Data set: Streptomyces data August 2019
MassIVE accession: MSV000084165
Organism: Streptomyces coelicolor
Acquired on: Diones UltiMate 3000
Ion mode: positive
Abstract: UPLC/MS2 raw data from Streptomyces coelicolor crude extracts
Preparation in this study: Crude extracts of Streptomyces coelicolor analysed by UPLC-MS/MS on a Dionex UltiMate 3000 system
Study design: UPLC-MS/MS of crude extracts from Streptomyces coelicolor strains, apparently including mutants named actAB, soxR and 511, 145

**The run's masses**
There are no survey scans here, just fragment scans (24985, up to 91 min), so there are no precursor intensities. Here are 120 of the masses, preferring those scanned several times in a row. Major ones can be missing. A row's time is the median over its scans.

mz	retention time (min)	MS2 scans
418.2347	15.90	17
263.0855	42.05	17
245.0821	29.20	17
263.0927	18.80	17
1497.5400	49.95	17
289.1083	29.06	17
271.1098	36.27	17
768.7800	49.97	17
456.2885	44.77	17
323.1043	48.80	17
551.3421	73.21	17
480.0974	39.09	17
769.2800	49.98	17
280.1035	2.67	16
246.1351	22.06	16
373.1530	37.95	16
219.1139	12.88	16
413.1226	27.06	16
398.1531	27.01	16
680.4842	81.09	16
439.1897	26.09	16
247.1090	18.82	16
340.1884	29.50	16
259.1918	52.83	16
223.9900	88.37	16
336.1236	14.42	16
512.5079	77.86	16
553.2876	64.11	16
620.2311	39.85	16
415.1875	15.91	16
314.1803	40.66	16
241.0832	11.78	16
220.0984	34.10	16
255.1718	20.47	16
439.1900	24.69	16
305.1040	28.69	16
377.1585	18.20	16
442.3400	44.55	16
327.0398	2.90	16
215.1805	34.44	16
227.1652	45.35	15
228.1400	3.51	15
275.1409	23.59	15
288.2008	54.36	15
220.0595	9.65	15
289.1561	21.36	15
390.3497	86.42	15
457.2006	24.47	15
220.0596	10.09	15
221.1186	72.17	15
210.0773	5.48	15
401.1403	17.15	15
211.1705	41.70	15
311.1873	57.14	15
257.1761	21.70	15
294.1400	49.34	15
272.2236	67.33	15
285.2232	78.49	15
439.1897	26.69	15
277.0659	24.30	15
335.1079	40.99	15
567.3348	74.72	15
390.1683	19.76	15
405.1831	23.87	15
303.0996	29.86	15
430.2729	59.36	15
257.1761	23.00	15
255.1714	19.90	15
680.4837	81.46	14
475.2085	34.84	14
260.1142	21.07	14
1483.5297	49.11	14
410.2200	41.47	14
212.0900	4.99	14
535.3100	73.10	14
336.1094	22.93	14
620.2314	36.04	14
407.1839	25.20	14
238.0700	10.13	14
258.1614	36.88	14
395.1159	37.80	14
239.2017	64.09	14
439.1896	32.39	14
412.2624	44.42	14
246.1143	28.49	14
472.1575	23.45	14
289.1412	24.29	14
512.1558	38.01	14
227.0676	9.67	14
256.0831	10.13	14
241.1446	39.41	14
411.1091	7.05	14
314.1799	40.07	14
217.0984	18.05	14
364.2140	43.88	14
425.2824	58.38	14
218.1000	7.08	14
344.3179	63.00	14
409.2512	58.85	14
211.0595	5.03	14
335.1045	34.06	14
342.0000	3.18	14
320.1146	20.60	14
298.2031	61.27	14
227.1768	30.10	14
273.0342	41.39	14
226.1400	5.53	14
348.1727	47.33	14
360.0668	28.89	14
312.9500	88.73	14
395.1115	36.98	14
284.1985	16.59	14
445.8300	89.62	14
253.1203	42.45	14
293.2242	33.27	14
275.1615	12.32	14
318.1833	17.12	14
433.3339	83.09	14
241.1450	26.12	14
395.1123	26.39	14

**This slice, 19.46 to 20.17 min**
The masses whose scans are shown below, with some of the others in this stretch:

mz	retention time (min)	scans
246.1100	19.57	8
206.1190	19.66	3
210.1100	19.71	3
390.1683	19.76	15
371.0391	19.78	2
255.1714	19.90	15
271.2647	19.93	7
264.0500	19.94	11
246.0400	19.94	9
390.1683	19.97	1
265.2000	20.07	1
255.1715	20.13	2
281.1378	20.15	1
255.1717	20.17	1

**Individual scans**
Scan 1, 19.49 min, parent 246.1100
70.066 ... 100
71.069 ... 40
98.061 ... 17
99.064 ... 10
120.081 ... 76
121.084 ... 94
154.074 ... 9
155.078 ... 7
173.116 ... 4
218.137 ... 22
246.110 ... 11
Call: Candidate ion formulas, none certain: C9H16N3O5+ 0.67. If right, neutral C9H15N3O5, [M+H]+. If C9H16N3O5+: fragments: 120.081 C8H10N+, 98.061 C5H8NO+, 70.066 C4H8N+.

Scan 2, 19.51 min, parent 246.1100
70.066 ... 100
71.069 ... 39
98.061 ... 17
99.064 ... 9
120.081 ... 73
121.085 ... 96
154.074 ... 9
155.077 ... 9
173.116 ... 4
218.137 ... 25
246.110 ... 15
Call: Ion formula probably C12H17NNaO3+. This ion alone may not settle the call.
Annotated peaks: 246.110: C12H17NNaO3+ precursor; 120.081: C8H10N+; 98.061: C5H8NO+; 70.066: C4H8N+

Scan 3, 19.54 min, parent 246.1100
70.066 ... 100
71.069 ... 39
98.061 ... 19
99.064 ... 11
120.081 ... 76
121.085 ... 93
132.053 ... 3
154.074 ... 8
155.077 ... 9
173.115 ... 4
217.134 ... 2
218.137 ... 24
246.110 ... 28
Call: Ion formula probably C12H17NNaO3+. This ion alone may not settle the call.
Annotated peaks: 246.110: C12H17NNaO3+ precursor; 120.081: C8H10N+; 98.061: C5H8NO+; 70.066: C4H8N+

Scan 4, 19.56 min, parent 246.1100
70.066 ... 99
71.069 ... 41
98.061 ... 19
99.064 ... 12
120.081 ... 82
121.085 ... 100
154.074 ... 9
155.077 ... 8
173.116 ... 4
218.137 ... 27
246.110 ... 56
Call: Ion formula probably C12H17NNaO3+. This ion alone may not settle the call.
Annotated peaks: 246.110: C12H17NNaO3+ precursor; 120.081: C8H10N+; 98.061: C5H8NO+; 70.066: C4H8N+

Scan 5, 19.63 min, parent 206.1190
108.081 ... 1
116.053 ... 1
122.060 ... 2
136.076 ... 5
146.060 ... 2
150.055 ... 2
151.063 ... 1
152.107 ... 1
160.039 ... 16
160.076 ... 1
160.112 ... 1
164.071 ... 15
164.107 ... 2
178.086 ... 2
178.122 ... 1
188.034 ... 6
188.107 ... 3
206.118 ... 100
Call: The ion is C12H16NO2+.
Annotated peaks: 206.118: C12H16NO2+ precursor; 188.107: C12H14NO+ loss of H2O; 178.122: C11H16NO+ loss of CO; 178.086: C10H12NO2+ loss of C2H4; 164.107: C10H14NO+ loss of C2H2O; 164.071: C9H10NO2+ loss of C3H6; 160.112: C11H14N+ loss of CH2O2; 160.076: C10H10NO+ loss of C2H6O; 150.055: C8H8NO2+ loss of C4H8; 146.060: C9H8NO+ loss of C3H8O; 136.076: C8H10NO+ loss of C4H6O; 122.060: C7H8NO+ loss of C5H8O

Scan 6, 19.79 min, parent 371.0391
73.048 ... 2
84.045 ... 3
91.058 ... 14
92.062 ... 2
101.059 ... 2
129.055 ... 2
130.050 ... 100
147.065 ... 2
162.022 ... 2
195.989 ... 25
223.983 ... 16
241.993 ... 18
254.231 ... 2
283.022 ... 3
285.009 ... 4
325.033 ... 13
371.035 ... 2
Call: Ion formula probably C14H15N2O6S2+.
Annotated peaks: 371.035: C14H15N2O6S2+ precursor; 325.033: C13H13N2O4S2+ loss of CH2O2; 223.983: C9H6NO2S2+; 130.050: C5H8NO3+

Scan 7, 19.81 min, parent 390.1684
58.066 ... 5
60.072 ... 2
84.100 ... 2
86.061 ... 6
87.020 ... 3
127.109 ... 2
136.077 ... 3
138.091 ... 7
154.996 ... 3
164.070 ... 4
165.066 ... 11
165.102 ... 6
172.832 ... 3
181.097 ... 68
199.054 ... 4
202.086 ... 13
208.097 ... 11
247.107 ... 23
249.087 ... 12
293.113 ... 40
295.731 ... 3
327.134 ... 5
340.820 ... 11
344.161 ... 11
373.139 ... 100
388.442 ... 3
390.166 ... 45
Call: C19H24N3O6+; most likely C19H23N3O6 as [M+H]+. No structure assigned. Likely class: Carboxylic acids and derivatives.
Annotated peaks: 390.166: C19H24N3O6+ precursor; 373.139: C19H21N2O6+ loss of NH3; 344.161: C18H22N3O4+ loss of CH2O2; 327.134: C18H19N2O4+ loss of CH5NO2; 293.113: C14H17N2O5+ loss of C5H7NO; 249.087: C12H13N2O4+; 208.097: C11H14NO3+; 202.086: C12H12NO2+; 181.097: C9H13N2O2+; 165.102: C9H13N2O+; 165.066: C8H9N2O2+; 138.091: C8H12NO+; 86.061: C4H8NO+; 58.066: C3H8N+

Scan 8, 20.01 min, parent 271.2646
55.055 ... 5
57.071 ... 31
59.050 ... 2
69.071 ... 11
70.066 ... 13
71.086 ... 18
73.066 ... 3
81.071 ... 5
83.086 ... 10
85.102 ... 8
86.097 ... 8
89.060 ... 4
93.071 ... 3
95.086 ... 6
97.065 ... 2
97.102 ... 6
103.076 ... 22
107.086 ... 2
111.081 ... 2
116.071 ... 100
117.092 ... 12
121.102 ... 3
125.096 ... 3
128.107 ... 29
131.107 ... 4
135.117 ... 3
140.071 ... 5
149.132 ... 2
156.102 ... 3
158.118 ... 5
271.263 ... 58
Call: By mass alone: 117.092 C6H13O2+, 103.076 C5H11O2+, 97.102 C7H13+, 85.102 C6H13+, 83.086 C6H11+, 71.086 C5H11+, 70.066 C4H8N+, 69.071 C5H9+, 57.071 C4H9+.

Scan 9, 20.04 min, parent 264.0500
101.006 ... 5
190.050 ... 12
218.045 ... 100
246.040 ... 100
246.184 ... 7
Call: Mass differences fit H2O to 246.040, CH2O2 to 218.045, C2H2O3 to 190.050. Candidate ion formulas, none certain: C10H12F2NO3S+ 0.80. If right, neutral C10H11F2NO3S, [M+H]+. If C10H12F2NO3S+: peaks explained: 246.040 C10H10F2NO2S+, 218.045 C9H10F2NOS+, 190.050 C8H10F2NS+, 101.006 C4H5OS+.

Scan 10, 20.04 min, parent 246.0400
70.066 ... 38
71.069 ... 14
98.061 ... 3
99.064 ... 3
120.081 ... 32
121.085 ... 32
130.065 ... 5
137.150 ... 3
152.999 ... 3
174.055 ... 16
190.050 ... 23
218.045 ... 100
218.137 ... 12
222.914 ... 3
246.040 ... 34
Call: Mass differences fit CO to 218.045.

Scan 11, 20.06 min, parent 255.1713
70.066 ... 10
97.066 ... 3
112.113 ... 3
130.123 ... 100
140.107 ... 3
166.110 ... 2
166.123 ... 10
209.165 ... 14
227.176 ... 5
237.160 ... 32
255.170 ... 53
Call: C13H23N2O3+; most likely C13H22N2O3 as [M+H]+. No structure assigned. Likely class: Carboxylic acids and derivatives.
Annotated peaks: 255.170: C13H23N2O3+ precursor; 237.160: C13H21N2O2+ loss of H2O; 227.176: C12H23N2O2+ loss of CO; 209.165: C12H21N2O+ loss of CH2O2; 166.123: C10H16NO+ loss of C3H7NO2; 130.123: C7H16NO+; 70.066: C4H8N+

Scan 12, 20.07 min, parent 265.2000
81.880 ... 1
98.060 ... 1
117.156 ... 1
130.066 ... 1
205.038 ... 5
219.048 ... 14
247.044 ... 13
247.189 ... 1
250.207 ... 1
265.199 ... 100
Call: Ion formula probably C16H26NO2+. The selected precursor is its M+1 isotope peak.

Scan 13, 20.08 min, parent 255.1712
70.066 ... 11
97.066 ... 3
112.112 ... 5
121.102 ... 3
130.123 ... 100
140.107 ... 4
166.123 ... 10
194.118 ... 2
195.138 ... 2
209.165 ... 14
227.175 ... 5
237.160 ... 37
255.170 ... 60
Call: C13H23N2O3+; most likely C13H22N2O3 as [M+H]+. No structure assigned. Likely class: Carboxylic acids and derivatives.
Annotated peaks: 255.170: C13H23N2O3+ precursor; 237.160: C13H21N2O2+ loss of H2O; 227.175: C12H23N2O2+ loss of CO; 209.165: C12H21N2O+ loss of CH2O2; 166.123: C10H16NO+ loss of C3H7NO2; 130.123: C7H16NO+; 112.112: C7H14N+; 70.066: C4H8N+

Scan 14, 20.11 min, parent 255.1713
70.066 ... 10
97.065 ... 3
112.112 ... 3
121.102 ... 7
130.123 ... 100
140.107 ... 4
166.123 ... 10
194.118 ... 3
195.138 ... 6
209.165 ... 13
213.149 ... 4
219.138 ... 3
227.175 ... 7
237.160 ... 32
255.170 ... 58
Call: C13H23N2O3+; most likely C13H22N2O3 as [M+H]+. No structure assigned. Likely class: Carboxylic acids and derivatives.
Annotated peaks: 255.170: C13H23N2O3+ precursor; 237.160: C13H21N2O2+ loss of H2O; 227.175: C12H23N2O2+ loss of CO; 209.165: C12H21N2O+ loss of CH2O2; 195.138: C12H19O2+ loss of CH4N2O; 166.123: C10H16NO+ loss of C3H7NO2; 130.123: C7H16NO+; 121.102: C9H13+; 70.066: C4H8N+

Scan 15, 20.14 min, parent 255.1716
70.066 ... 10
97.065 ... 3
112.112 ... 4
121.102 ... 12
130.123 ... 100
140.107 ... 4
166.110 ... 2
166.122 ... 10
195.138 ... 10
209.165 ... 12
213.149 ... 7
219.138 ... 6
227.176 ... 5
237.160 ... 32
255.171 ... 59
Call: C13H23N2O3+; most likely C13H22N2O3 as [M+H]+. No structure assigned. Likely class: Carboxylic acids and derivatives.
Annotated peaks: 255.171: C13H23N2O3+ precursor; 237.160: C13H21N2O2+ loss of H2O; 227.176: C12H23N2O2+ loss of CO; 213.149: C12H21O3+ loss of CH2N2; 209.165: C12H21N2O+ loss of CH2O2; 195.138: C12H19O2+ loss of CH4N2O; 166.122: C10H16NO+ loss of C3H7NO2; 130.123: C7H16NO+; 121.102: C9H13+; 70.066: C4H8N+

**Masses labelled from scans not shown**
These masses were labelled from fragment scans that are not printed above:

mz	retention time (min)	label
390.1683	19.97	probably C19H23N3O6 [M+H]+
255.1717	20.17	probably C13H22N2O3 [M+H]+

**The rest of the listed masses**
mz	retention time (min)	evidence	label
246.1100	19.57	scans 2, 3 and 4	tentatively C12H17NNaO3+
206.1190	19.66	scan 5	C12H16NO2+
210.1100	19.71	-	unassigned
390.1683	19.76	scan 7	probably C19H23N3O6 [M+H]+
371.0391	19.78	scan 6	tentatively C14H15N2O6S2+
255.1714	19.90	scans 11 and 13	probably C13H22N2O3 [M+H]+
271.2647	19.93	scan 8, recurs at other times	unassigned (perhaps background, or a peak's tail)
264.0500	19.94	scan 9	unassigned
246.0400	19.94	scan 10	unassigned
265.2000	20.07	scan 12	perhaps an isotope peak of C16H26NO2+
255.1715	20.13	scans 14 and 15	probably C13H22N2O3 [M+H]+
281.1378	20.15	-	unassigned